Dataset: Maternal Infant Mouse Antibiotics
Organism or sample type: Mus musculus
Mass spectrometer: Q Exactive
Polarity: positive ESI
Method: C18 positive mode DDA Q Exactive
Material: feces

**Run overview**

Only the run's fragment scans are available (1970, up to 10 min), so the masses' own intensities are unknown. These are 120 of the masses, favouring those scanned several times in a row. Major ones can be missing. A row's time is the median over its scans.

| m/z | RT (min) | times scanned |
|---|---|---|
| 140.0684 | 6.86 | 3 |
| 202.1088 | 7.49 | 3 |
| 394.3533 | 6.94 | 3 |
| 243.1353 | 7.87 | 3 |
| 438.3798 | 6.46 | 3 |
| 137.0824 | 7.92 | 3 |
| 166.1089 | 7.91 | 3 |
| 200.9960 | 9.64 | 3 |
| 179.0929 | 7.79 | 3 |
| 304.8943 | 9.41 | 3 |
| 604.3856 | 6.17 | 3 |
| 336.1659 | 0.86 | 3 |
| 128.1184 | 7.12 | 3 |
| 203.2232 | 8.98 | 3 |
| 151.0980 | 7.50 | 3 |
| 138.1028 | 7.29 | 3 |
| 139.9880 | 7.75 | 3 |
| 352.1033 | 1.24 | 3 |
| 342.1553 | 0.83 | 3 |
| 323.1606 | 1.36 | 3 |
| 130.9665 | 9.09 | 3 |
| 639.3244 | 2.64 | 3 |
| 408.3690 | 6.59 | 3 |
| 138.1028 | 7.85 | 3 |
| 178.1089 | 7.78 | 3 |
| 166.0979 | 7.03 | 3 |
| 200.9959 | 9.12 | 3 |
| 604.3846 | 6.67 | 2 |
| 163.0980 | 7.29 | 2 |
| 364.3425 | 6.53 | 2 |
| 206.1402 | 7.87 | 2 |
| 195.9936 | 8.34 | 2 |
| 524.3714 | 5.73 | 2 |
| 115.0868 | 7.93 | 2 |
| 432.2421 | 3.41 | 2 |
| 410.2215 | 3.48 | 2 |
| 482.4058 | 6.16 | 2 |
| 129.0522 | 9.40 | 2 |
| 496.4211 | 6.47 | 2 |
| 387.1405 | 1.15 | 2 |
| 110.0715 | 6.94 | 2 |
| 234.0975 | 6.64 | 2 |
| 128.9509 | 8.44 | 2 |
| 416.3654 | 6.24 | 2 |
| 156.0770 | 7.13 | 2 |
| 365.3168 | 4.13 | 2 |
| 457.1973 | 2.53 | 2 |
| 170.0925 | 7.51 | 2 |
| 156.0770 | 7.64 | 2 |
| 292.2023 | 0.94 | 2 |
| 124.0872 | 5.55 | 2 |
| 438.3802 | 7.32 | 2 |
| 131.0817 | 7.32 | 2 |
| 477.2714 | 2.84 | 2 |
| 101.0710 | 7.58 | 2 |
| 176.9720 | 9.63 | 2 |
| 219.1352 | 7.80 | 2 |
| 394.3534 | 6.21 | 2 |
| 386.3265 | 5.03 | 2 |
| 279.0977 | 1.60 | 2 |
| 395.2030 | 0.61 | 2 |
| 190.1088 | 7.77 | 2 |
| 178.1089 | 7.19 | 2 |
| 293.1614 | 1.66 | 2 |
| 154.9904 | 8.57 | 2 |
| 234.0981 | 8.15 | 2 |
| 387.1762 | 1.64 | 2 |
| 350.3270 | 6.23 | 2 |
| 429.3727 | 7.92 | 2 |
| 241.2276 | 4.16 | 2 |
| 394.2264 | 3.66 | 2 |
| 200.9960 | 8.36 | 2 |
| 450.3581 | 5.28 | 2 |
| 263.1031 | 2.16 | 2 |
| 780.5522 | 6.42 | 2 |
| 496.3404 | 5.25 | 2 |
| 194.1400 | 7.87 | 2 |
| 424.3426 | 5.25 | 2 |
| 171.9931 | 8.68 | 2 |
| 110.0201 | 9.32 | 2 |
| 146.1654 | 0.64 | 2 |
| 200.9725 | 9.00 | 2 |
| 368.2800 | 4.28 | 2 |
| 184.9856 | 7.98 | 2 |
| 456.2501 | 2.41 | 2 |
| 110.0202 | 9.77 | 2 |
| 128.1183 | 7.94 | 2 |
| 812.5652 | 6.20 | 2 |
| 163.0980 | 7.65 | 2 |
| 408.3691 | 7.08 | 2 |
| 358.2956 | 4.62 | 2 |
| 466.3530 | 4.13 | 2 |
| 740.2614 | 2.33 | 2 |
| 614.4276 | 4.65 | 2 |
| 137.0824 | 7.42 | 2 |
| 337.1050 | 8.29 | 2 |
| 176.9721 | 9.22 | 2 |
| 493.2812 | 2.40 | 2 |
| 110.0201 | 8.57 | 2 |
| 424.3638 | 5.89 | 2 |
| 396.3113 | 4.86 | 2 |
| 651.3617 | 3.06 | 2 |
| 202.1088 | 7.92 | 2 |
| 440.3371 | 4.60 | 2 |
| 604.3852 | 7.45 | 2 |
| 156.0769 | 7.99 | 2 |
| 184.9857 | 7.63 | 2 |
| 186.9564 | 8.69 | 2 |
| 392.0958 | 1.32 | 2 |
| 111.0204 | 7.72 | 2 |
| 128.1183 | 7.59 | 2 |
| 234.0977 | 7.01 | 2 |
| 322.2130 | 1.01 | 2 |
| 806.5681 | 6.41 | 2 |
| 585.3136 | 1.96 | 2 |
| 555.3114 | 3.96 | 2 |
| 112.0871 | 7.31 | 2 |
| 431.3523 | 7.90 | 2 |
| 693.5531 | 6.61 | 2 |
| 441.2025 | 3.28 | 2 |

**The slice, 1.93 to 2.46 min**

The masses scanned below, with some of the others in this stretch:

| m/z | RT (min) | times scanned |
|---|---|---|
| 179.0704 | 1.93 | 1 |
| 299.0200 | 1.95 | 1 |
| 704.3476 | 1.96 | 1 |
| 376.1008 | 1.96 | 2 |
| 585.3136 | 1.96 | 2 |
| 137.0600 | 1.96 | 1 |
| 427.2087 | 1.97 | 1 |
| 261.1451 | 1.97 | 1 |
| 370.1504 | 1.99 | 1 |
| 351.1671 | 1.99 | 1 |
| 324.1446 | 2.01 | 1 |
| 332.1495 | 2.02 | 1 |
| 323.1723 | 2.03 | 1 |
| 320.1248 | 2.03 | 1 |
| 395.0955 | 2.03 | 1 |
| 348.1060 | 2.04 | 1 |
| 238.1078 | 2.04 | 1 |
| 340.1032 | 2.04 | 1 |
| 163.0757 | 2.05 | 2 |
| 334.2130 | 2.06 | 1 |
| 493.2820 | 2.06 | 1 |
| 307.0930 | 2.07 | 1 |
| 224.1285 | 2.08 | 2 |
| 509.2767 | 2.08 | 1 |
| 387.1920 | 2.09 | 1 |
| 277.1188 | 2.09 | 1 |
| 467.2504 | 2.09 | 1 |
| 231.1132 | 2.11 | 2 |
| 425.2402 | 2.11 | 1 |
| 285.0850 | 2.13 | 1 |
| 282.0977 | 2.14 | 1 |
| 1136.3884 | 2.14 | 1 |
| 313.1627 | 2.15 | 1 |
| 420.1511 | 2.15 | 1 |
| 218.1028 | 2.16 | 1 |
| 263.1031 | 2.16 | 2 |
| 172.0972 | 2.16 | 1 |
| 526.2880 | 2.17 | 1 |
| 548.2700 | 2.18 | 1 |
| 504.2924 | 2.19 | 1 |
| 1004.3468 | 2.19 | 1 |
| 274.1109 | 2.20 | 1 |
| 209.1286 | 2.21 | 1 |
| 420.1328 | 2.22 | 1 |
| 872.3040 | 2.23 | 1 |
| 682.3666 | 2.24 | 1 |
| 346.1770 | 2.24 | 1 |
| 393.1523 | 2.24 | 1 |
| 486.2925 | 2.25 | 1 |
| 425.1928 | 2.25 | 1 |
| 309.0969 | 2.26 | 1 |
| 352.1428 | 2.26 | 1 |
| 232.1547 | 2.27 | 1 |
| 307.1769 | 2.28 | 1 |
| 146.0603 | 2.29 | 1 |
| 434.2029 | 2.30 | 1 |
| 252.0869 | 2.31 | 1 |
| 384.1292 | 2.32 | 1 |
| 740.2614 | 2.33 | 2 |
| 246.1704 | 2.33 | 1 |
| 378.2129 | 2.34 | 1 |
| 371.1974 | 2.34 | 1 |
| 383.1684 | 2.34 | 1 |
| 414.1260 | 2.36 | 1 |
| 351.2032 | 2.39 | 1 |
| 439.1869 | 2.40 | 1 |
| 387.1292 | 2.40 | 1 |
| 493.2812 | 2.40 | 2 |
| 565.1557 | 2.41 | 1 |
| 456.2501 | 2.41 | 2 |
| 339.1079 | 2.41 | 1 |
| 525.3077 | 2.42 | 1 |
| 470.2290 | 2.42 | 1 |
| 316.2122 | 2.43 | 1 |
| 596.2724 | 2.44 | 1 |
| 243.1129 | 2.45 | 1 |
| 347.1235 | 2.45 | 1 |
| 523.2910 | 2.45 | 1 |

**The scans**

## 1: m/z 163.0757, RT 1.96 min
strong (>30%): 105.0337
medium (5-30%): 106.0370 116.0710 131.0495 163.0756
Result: The ion is C10H11O2+.
Assigned peaks:
  163.0756 precursor
  131.0495 C9H7O+ loss of CH4O
  105.0337 C7H5O+ loss of C3H6O
Ranked candidates for C10H10O2 [M+H]+:
  Benzoylacetone, CC(=O)CC(=O)c1ccccc1 48%
  Allyl benzoate, C=CCOC(=O)c1ccccc1 10%
  not listed 42%

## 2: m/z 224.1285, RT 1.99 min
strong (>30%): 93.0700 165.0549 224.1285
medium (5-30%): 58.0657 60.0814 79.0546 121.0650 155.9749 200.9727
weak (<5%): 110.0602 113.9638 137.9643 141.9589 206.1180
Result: The ion is C12H18NO3+.
Assigned peaks:
  224.1285 precursor
  206.1180 C12H16NO2+ loss of H2O
  165.0549 C9H9O3+ loss of C3H9N
  121.0650 C8H9O+ loss of C4H9NO2
  110.0602 C6H8NO+ loss of C6H10O2
  93.0700 C7H9+ loss of C5H9NO3
  79.0546 C6H7+ loss of C6H11NO3
  60.0814 C3H10N+ loss of C9H8O3
  58.0657 C3H8N+ loss of C9H10O3

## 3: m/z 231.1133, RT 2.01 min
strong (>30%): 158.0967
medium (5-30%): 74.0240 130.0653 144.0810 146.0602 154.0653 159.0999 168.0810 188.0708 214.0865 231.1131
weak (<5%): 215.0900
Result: Neutral formula C13H14N2O2 ([M+H]+); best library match Tetrahydroharman-3-carboxylic acid, SMILES O=C(O)C1Cc2c([nH]c3ccccc23)C(C)N1.
Assigned peaks:
  231.1131 precursor
  214.0865 C13H12NO2+ loss of NH3
  188.0708 C11H10NO2+ loss of C2H5N
  168.0810 C12H10N+ loss of CH5NO2
  158.0967 C11H12N+ loss of C2H3NO2
  154.0653 C11H8N+ loss of C2H7NO2
  146.0602 C9H8NO+ loss of C4H7NO
  144.0810 C10H10N+ loss of C3H5NO2
  130.0653 C9H8N+ indolylmethyl (quinolinium)
  74.0240 C2H4NO2+ loss of C11H11N

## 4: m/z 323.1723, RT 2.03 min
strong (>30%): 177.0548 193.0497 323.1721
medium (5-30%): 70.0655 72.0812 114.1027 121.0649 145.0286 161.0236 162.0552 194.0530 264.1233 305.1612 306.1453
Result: Likely formula C15H22N4O4 ([M+H]+, ion C15H23N4O4+).
Assigned peaks:
  323.1721 precursor
  306.1453 C15H20N3O4+ loss of NH3
  305.1612 C15H21N4O3+ loss of H2O
  264.1233 C14H18NO4+ loss of CH5N3
  193.0497 C10H9O4+ loss of C5H14N4
  177.0548 C10H9O3+ loss of C5H14N4O
  162.0552 C9H8NO2+ loss of C6H15N3O2
  161.0236 C9H5O3+ loss of C6H18N4O
  145.0286 C9H5O2+ loss of C6H18N4O2
  121.0649 C8H9O+
  114.1027 C5H12N3+
  72.0812 C4H10N+
  70.0655 C4H8N+

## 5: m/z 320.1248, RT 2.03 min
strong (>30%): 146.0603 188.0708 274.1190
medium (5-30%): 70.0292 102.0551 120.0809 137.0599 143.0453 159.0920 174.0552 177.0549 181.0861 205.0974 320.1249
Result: [M+H]+ of C15H17N3O5; a weak lead is aspartyltryptophan, NC(CC(=O)O)C(=O)NC(Cc1c[nH]c2ccccc12)C(=O)O or something close to it.
Assigned peaks:
  320.1249 precursor
  274.1190 C14H16N3O3+ loss of CH2O2
  205.0974 C11H13N2O2+ loss of C4H5NO3
  188.0708 C11H10NO2+ loss of C4H8N2O3
  181.0861 C10H13O3+ loss of C5H5N3O2
  177.0549 C10H9O3+ loss of C5H9N3O2
  174.0552 C10H8NO2+ loss of C5H10N2O3
  159.0920 C10H11N2+ loss of C5H7NO5
  146.0603 C9H8NO+ loss of C6H10N2O4
  143.0453 C5H7N2O3+ loss of C10H11NO2
  137.0599 C8H9O2+ loss of C7H9N3O3
  120.0809 C8H10N+
  102.0551 C4H8NO2+
  70.0292 C3H4NO+

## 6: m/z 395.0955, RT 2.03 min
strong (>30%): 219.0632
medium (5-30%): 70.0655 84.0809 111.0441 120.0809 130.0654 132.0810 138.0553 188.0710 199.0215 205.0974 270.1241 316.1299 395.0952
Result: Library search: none. No formula scored well. Mass differences fit C6H8O6 to 219.0632. By mass alone: 138.0553 C7H8NO2+, 132.0810 C9H10N+, 130.0654 C9H8N+, 120.0809 C8H10N+, 111.0441 C6H7O2+, 84.0809 C5H10N+, 70.0655 C4H8N+.

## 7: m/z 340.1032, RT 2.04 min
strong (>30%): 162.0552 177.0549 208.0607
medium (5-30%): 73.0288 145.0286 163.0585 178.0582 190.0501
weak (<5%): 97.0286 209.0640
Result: Likely formula C15H17NO8 ([M+H]+, ion C15H18NO8+).
Assigned peaks:
  208.0607 C10H10NO4+ loss of C5H8O4
  190.0501 C10H8NO3+ loss of C5H10O5
  177.0549 C10H9O3+ loss of C5H9NO5
  162.0552 C9H8NO2+ loss of C6H10O6
  145.0286 C9H5O2+ loss of C6H13NO6
  97.0286 C5H5O2+
  73.0288 C3H5O2+

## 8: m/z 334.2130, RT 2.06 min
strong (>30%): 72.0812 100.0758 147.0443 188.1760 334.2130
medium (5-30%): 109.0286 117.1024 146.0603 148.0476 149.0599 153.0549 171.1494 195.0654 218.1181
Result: Likely formula C18H27N3O3 ([M+H]+, ion C18H28N3O3+).
Assigned peaks:
  334.2130 precursor
  218.1181 C13H16NO2+ loss of C5H12N2O
  188.1760 C9H22N3O+ loss of C9H6O2
  171.1494 C9H19N2O+ loss of C9H9NO2
  153.0549 C8H9O3+ loss of C10H19N3
  149.0599 C9H9O2+ loss of C9H19N3O
  147.0443 C9H7O2+ loss of C9H21N3O
  146.0603 C9H8NO+ loss of C9H20N2O2
  117.1024 C5H13N2O+
  109.0286 C6H5O2+
  100.0758 C5H10NO+
  72.0812 C4H10N+
Ranked candidates for C18H27N3O3 [M+H]+:
  CC(=O)NCCCNCCCCNC(=O)C=Cc1ccc(O)cc1 (in silico) 19%
  not listed 81%

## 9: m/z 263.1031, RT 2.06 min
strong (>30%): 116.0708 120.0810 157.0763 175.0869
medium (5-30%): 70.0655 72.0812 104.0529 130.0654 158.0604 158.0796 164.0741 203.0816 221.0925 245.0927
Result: Likely formula C13H14N2O4 ([M+H]+, ion C13H15N2O4+).
Assigned peaks:
  245.0927 C13H13N2O3+ loss of H2O
  221.0925 C11H13N2O3+ loss of C2H2O
  203.0816 C11H11N2O2+ loss of C2H4O2
  175.0869 C10H11N2O+ loss of C3H4O3
  158.0604 C10H8NO+ loss of C3H7NO3
  157.0763 C10H9N2+ loss of C3H6O4
  130.0654 C9H8N+ loss of C4H7NO4
  120.0810 C8H10N+ loss of C5H5NO4
  116.0708 C5H10NO2+ loss of C8H5NO2
  72.0812 C4H10N+ loss of C9H5NO4
  70.0655 C4H8N+ loss of C9H7NO4
Ranked candidates for C13H14N2O4 [M+H]+:
  CC(=O)N1C(C(=O)O)CC2(O)c3ccccc3NC12 40%
  2-acetamido-3-(2-oxo-1,3-dihydroindol-3-yl)propanoic acid, CC(=O)NC(CC1C(=O)Nc2ccccc21)C(=O)O 16%
  not listed 44%

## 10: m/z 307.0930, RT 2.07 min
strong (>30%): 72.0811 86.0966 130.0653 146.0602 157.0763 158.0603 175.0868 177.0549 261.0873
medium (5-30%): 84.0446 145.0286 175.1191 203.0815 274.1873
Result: Likely formula C14H14N2O6 ([M+H]+, ion C14H15N2O6+).
Assigned peaks:
  261.0873 C13H13N2O4+ loss of CH2O2
  203.0815 C11H11N2O2+ loss of C3H4O4
  177.0549 C10H9O3+ loss of C4H6N2O3
  175.0868 C10H11N2O+ loss of C4H4O5
  158.0603 C10H8NO+ loss of C4H7NO5
  157.0763 C10H9N2+ loss of C4H6O6
  146.0602 C9H8NO+ loss of C5H7NO5
  145.0286 C9H5O2+ loss of C5H10N2O4
  130.0653 C9H8N+ loss of C5H7NO6
  84.0446 C4H6NO+
  72.0811 C4H10N+

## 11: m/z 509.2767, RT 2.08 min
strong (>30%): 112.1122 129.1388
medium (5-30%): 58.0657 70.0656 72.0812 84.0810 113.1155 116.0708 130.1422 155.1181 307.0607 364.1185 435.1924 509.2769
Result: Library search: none. Candidate ion formulas, none certain: C28H37N4O5+ 0.25. By mass alone: 155.1181 C8H15N2O+, 129.1388 C7H17N2+, 116.0708 C5H10NO2+, 112.1122 C7H14N+, 84.0810 C5H10N+, 72.0812 C4H10N+, 70.0656 C4H8N+, 58.0657 C3H8N+.

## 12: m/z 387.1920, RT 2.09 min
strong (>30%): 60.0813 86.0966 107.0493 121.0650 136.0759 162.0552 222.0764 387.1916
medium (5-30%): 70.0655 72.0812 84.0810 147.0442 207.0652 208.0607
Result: Likely formula C21H27N2O5 ([M]+, ion C21H27N2O5+).
Assigned peaks:
  387.1916 precursor
  222.0764 C11H12NO4+ loss of C10H15NO
  208.0607 C10H10NO4+ loss of C11H17NO
  207.0652 C11H11O4+ loss of C10H16N2O
  162.0552 C9H8NO2+
  147.0442 C9H7O2+
  136.0759 C8H10NO+
  121.0650 C8H9O+
  107.0493 C7H7O+
  86.0966 C5H12N+
  84.0810 C5H10N+
  72.0812 C4H10N+
  70.0655 C4H8N+
  60.0813 C3H10N+
Ranked candidates for C21H27N2O5 [M]+:
  C[N+](C)(C)C(Cc1ccc(O)cc1)C(=O)NC(Cc1ccc(O)cc1)C(=O)O (in silico) 22%
  not listed 78%

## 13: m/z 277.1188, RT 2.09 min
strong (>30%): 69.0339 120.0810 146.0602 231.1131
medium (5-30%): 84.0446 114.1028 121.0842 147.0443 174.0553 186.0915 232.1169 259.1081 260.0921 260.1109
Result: The ion is C14H17N2O4+.
Assigned peaks:
  260.0921 C14H14NO4+ loss of NH3
  259.1081 C14H15N2O3+ loss of H2O
  231.1131 C13H15N2O2+ loss of CH2O2
  186.0915 C12H12NO+ loss of C2H5NO3
  174.0553 C10H8NO2+ loss of C4H9NO2
  147.0443 C9H7O2+ loss of C5H10N2O2
  146.0602 C9H8NO+ loss of C5H9NO3
  120.0810 C8H10N+ loss of C6H7NO4
  84.0446 C4H6NO+ loss of C10H11NO3
  69.0339 C4H5O+

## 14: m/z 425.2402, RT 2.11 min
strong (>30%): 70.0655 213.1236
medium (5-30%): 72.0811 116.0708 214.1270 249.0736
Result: The ion is C20H33N4O6+.
Assigned peaks:
  213.1236 C10H17N2O3+
  116.0708 C5H10NO2+
  72.0811 C4H10N+
  70.0655 C4H8N+

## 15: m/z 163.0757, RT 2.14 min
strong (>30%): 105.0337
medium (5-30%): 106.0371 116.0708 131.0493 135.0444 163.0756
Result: The ion is C10H11O2+.
Assigned peaks:
  163.0756 precursor
  135.0444 C8H7O2+ loss of C2H4
  131.0493 C9H7O+ loss of CH4O
  105.0337 C7H5O+ loss of C3H6O
Ranked candidates for C10H10O2 [M+H]+:
  Benzoylacetone, CC(=O)CC(=O)c1ccccc1 29%
  Allyl benzoate, C=CCOC(=O)c1ccccc1 10%
  not listed 61%

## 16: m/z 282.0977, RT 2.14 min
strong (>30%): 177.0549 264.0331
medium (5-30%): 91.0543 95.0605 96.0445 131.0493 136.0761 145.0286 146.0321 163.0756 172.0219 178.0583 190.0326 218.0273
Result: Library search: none. No formula scored well. By mass alone: 136.0761 C8H10NO+, 96.0445 C5H6NO+, 95.0605 C5H7N2+, 91.0543 C7H7+.

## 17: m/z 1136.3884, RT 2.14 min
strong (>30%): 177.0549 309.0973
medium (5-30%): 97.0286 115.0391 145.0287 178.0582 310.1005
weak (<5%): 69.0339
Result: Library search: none. No formula scored well. By mass alone: 115.0391 C5H7O3+, 97.0286 C5H5O2+.

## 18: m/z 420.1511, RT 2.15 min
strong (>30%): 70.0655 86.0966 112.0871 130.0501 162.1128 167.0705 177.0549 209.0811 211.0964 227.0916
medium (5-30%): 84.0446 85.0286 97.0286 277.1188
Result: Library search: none. No formula scored well. By mass alone: 167.0705 C9H11O3+, 162.1128 C7H16NO3+, 130.0501 C5H8NO3+, 112.0871 C5H10N3+, 97.0286 C5H5O2+, 86.0966 C5H12N+, 85.0286 C4H5O2+, 84.0446 C4H6NO+, 70.0655 C4H8N+.

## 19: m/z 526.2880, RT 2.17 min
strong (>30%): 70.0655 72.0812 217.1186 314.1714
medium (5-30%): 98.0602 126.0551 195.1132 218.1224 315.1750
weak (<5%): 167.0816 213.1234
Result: Tentative composition C24H40N5O8+.
Assigned peaks:
  314.1714 C14H24N3O5+
  217.1186 C9H17N2O4+
  213.1234 C10H17N2O3+
  195.1132 C10H15N2O2+
  167.0816 C8H11N2O2+
  126.0551 C6H8NO2+
  98.0602 C5H8NO+
  72.0812 C4H10N+
  70.0655 C4H8N+

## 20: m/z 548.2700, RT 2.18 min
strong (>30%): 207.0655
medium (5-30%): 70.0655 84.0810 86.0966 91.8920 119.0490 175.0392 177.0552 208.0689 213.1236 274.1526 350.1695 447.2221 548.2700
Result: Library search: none. No formula scored well. By mass alone: 119.0490 C8H7O+, 86.0966 C5H12N+, 84.0810 C5H10N+, 70.0655 C4H8N+.

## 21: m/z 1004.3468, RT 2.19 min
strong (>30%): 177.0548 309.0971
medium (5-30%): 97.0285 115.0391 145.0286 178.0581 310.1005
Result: Likely formula C40H58O28 ([M+NH4]+, ion C40H62NO28+).
Assigned peaks:
  309.0971 C15H17O7+
  177.0548 C10H9O3+
  145.0286 C9H5O2+
  115.0391 C5H7O3+
  97.0285 C5H5O2+

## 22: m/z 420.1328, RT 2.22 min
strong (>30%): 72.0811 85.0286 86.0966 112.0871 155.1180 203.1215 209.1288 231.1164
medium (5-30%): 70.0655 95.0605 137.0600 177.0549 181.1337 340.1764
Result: The ion is C17H26NO9S+. This scan alone may not settle the call.

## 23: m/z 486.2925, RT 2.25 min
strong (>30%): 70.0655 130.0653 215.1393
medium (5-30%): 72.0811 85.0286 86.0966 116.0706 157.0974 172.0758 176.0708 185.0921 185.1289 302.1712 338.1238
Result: Likely formula C22H39N5O7 ([M+H]+, ion C22H40N5O7+).
Assigned peaks:
  302.1712 C13H24N3O5+ loss of C9H16N2O2
  215.1393 C10H19N2O3+
  185.1289 C9H17N2O2+
  185.0921 C8H13N2O3+
  176.0708 C10H10NO2+
  172.0758 C11H10NO+
  157.0974 C7H13N2O2+
  130.0653 C9H8N+
  116.0706 C5H10NO2+
  86.0966 C5H12N+
  85.0286 C4H5O2+
  72.0811 C4H10N+
  70.0655 C4H8N+

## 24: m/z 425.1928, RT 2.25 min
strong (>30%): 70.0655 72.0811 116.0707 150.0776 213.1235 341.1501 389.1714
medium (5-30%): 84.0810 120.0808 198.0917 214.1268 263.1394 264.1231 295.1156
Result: Likely formula C20H28N2O8 ([M+H]+, ion C20H29N2O8+). Likely class: Carboxylic acids and derivatives. This scan alone may not settle the call.
Assigned peaks:
  389.1714 C20H25N2O6+ loss of 2 H2O
  341.1501 C19H21N2O4+
  264.1231 C14H18NO4+ loss of C6H11NO4
  263.1394 C14H19N2O3+ loss of C6H10O5
  213.1235 C10H17N2O3+
  198.0917 C13H12NO+
  120.0808 C8H10N+
  116.0707 C5H10NO2+
  84.0810 C5H10N+
  72.0811 C4H10N+
  70.0655 C4H8N+
Ranked candidates for C20H28N2O8 [M+H]+:
  O=C(CNC(Cc1ccccc1)C(=O)N1CCCC1C(=O)O)C(O)C(O)C(O)CO (in silico) 9%
  O=C(O)C1CCCN1C(=O)C(Cc1ccccc1)NCC1(O)OC(CO)C(O)C1O (in silico) 4%
  not listed 87%

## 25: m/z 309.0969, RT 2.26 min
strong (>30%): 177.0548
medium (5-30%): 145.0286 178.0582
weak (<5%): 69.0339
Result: Likely formula C15H16O7 ([M+H]+, ion C15H17O7+).
Assigned peaks:
  177.0548 C10H9O3+ loss of C5H8O4
  145.0286 C9H5O2+ loss of C6H12O5
  69.0339 C4H5O+

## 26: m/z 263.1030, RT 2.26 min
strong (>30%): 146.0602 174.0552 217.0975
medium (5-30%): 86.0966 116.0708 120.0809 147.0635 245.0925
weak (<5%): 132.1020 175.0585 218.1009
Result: Likely formula C13H14N2O4 ([M+H]+, ion C13H15N2O4+).
Assigned peaks:
  245.0925 C13H13N2O3+ loss of H2O
  217.0975 C12H13N2O2+ loss of CH2O2
  174.0552 C10H8NO2+ loss of C3H7NO2
  146.0602 C9H8NO+ loss of C4H7NO3
  120.0809 C8H10N+ loss of C5H5NO4
  116.0708 C5H10NO2+ loss of C8H5NO2
Ranked candidates for C13H14N2O4 [M+H]+:
  2-[[2-(6-hydroxy-1H-indol-3-yl)acetyl]amino]propanoic acid, CC(NC(=O)Cc1c[nH]c2cc(O)ccc12)C(=O)O 10%
  not listed 90%

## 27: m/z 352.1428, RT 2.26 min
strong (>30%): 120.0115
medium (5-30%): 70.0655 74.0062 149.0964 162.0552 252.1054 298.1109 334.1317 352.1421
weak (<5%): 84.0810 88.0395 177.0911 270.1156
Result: Likely formula C14H25NO7S ([M+H]+, ion C14H26NO7S+).
Assigned peaks:
  352.1421 precursor
  334.1317 C14H24NO6S+ loss of H2O
  298.1109 C14H20NO4S+ loss of 3 H2O
  270.1156 C13H20NO3S+
  252.1054 C13H18NO2S+
  177.0911 C11H13O2+
  162.0552 C9H8NO2+
  149.0964 C10H13O+
  120.0115 C3H6NO2S+
  88.0395 C3H6NO2+
  84.0810 C5H10N+
  74.0062 C2H4NS+
  70.0655 C4H8N+

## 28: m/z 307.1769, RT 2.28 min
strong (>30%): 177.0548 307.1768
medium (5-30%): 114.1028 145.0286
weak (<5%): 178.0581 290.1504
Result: Neutral formula C15H22N4O3 ([M+H]+); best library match Feruloyl agmatine, SMILES COc1cc(C=CC(=O)NCCCCN=C(N)N)ccc1O. A positional isomer or stereoisomer could give the same spectrum.
Assigned peaks:
  307.1768 precursor
  177.0548 C10H9O3+ feruloyl acylium
  145.0286 C9H5O2+ loss of C6H18N4O
  114.1028 C5H12N3+ from *CCCCN=C(N)N

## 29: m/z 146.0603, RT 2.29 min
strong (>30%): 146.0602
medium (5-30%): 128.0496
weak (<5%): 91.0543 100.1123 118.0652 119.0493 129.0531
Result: The ion is C9H8NO+. Likely class: Isoquinolines and derivatives.
Assigned peaks:
  146.0602 precursor
  128.0496 C9H6N+ loss of H2O
  119.0493 C8H7O+ loss of HCN
  118.0652 C8H8N+ loss of CO
  91.0543 C7H7+ loss of C2HNO

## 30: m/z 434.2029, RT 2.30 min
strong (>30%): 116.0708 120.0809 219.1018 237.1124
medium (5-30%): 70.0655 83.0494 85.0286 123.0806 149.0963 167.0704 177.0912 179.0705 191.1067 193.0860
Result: The ion is C19H32NO10+.
Assigned peaks:
  237.1124 C13H17O4+ loss of C6H15NO6
  219.1018 C13H15O3+
  193.0860 C11H13O3+
  191.1067 C12H15O2+
  179.0705 C10H11O3+
  177.0912 C11H13O2+
  167.0704 C9H11O3+
  149.0963 C10H13O+
  123.0806 C8H11O+
  85.0286 C4H5O2+
  83.0494 C5H7O+

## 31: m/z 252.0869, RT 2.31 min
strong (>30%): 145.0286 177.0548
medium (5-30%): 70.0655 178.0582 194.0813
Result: Likely formula C12H13NO5 ([M+H]+, ion C12H14NO5+).
Assigned peaks:
  194.0813 C10H12NO3+ loss of C2H2O2
  177.0548 C10H9O3+ loss of C2H5NO2
  145.0286 C9H5O2+ loss of C3H9NO3
  70.0655 C4H8N+ loss of C8H6O5
Ranked candidates for C12H13NO5 [M+H]+:
  N-feruloylglycine, COc1cc(C=CC(=O)NCC(=O)O)ccc1O 49%
  not listed 51%

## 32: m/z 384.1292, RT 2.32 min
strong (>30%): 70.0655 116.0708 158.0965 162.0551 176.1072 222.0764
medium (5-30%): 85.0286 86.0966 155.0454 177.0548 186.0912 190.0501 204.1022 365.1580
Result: Likely formula C17H21NO9 ([M+H]+, ion C17H22NO9+).
Assigned peaks:
  222.0764 C11H12NO4+ loss of C6H10O5
  204.1022 C12H14NO2+ loss of C5H8O7
  190.0501 C10H8NO3+ loss of C7H14O6
  186.0912 C12H12NO+ loss of C5H10O8
  177.0548 C10H9O3+
  176.1072 C11H14NO+
  162.0551 C9H8NO2+
  158.0965 C11H12N+
  116.0708 C5H10NO2+
  86.0966 C5H12N+
  85.0286 C4H5O2+
  70.0655 C4H8N+

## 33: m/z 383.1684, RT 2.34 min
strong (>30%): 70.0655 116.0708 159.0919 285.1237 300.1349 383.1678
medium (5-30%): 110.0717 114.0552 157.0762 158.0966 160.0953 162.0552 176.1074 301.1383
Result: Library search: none. No formula scored well. By mass alone: 159.0919 C10H11N2+, 158.0966 C11H12N+, 157.0762 C10H9N2+, 116.0708 C5H10NO2+, 114.0552 C5H8NO2+, 110.0717 C5H8N3+, 70.0655 C4H8N+.

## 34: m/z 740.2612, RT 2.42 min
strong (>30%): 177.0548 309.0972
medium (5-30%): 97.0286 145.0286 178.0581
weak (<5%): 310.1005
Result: Likely formula C30H42O20 ([M+NH4]+, ion C30H46NO20+). Likely class: Cinnamic acids and derivatives.
Assigned peaks:
  309.0972 C15H17O7+
  177.0548 C10H9O3+
  145.0286 C9H5O2+
  97.0286 C5H5O2+
Ranked candidates for C30H42O20 [M+NH4]+:
  COc1cc(C=CC(=O)OCC2OC(OC3C(O)COC(OC4COC(OC5COC(O)C(O)C5O)C(O)C4O)C3O)C(O)C2O)ccc1O 9%
  COc1cc(C=CC(=O)OCC2OC(OC3C(O)COC(OC4COC(O)C(O)C4O)C3O)C(OC3OCC(O)C(O)C3O)C2O)ccc1O 7%
  COc1cc(C=CC(=O)OCC2OC(OC3C(OC4OCC(O)C(O)C4O)COC(OC(CO)C(O)C(O)C=O)C3O)C(O)C2O)ccc1O 4%
  not listed 80%

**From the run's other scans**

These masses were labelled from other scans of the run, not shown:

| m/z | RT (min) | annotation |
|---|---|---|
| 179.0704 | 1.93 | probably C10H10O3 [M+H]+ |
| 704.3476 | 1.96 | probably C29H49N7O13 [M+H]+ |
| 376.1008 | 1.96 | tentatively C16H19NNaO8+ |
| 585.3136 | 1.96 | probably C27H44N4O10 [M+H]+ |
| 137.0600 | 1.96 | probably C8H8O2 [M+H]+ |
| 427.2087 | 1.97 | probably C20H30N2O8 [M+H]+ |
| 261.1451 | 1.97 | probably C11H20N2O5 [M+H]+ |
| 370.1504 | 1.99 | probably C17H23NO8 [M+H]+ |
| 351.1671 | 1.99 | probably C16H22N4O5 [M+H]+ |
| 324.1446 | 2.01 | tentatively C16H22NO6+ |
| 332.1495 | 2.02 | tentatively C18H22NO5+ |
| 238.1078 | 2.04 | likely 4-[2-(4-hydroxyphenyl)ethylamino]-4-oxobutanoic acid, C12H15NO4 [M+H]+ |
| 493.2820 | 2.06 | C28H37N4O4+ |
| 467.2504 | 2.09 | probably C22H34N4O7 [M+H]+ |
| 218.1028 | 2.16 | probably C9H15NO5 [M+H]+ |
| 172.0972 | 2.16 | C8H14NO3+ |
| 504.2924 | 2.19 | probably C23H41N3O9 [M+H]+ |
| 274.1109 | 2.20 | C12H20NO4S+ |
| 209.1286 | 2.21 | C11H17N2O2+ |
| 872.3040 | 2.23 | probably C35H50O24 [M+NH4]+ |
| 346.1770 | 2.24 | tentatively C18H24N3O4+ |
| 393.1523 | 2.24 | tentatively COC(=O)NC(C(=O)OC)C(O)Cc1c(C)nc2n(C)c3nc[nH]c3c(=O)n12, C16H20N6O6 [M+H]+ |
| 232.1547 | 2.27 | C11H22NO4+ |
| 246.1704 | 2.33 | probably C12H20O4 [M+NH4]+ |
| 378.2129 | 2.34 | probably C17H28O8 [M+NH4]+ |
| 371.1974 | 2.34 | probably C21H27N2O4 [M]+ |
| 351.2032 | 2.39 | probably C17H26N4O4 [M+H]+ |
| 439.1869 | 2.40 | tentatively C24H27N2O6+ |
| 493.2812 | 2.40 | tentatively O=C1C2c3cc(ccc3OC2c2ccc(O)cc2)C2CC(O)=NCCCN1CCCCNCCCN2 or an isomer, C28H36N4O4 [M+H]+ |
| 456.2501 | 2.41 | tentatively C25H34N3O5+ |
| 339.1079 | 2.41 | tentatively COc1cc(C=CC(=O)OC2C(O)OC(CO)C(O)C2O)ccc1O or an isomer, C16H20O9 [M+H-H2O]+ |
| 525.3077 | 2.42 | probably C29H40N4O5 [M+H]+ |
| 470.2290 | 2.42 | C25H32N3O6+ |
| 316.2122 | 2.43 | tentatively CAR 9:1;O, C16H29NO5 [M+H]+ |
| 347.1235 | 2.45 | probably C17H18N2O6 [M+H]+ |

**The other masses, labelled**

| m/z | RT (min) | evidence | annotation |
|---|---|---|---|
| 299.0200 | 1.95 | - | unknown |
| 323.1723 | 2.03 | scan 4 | probably C15H22N4O4 [M+H]+ |
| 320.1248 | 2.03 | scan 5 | tentatively aspartyltryptophan or an isomer, C15H17N3O5 [M+H]+ |
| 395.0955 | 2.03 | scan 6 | unknown |
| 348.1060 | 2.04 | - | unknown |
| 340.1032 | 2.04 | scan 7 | probably C15H17NO8 [M+H]+ |
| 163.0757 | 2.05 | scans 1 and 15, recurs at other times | C10H11O2+ (perhaps background, or a peak's tail) |
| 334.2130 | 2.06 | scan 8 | probably C18H27N3O3 [M+H]+ |
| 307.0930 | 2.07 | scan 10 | probably C14H14N2O6 [M+H]+ |
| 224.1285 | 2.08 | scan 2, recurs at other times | C12H18NO3+ (perhaps background, or a peak's tail) |
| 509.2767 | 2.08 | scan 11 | unknown |
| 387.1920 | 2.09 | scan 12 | probably C21H27N2O5 [M]+ |
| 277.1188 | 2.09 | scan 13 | C14H17N2O4+ |
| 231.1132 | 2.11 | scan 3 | putatively Tetrahydroharman-3-carboxylic acid, C13H14N2O2 [M+H]+ |
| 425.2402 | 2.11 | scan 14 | C20H33N4O6+ |
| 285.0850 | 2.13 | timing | probably [M+Na]+ of the molecule that gives 263.1031 (C13H14N2O4) |
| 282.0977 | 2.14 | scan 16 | unknown |
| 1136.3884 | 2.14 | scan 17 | unknown |
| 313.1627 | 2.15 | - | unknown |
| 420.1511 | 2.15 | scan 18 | unknown |
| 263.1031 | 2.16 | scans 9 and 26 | probably C13H14N2O4 [M+H]+ |
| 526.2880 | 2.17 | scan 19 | tentatively C24H40N5O8+ |
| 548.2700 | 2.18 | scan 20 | unknown |
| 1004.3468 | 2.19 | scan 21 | probably C40H58O28 [M+NH4]+ |
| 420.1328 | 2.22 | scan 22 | probably C17H26NO9S+ |
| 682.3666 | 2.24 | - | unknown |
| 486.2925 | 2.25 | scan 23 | probably C22H39N5O7 [M+H]+ |
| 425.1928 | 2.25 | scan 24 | probably C20H28N2O8 [M+H]+ |
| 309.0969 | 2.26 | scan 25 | probably C15H16O7 [M+H]+ |
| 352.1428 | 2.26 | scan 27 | probably C14H25NO7S [M+H]+ |
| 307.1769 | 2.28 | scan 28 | putatively Feruloyl agmatine, C15H22N4O3 [M+H]+ |
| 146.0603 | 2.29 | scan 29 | C9H8NO+ |
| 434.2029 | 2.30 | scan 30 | C19H32NO10+ |
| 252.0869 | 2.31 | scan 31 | probably C12H13NO5 [M+H]+ |
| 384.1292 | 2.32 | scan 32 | probably C17H21NO9 [M+H]+ |
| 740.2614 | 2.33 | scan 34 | probably C30H42O20 [M+NH4]+ |
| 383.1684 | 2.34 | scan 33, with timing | probably [M+Na]+ of the molecule that gives 378.2129 (C17H28O8) |
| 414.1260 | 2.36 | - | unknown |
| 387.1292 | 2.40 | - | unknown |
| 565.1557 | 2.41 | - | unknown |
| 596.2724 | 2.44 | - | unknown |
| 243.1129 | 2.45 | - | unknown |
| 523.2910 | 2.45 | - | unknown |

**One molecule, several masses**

- At 2.16 min, 2 masses probably come from one molecule, C13H14N2O4: 263.1031 [M+H]+ and 285.0850 [M+Na]+.
- At 2.34 min, 2 masses probably come from one molecule, C17H28O8: 378.2129 [M+NH4]+ and 383.1684 [M+Na]+.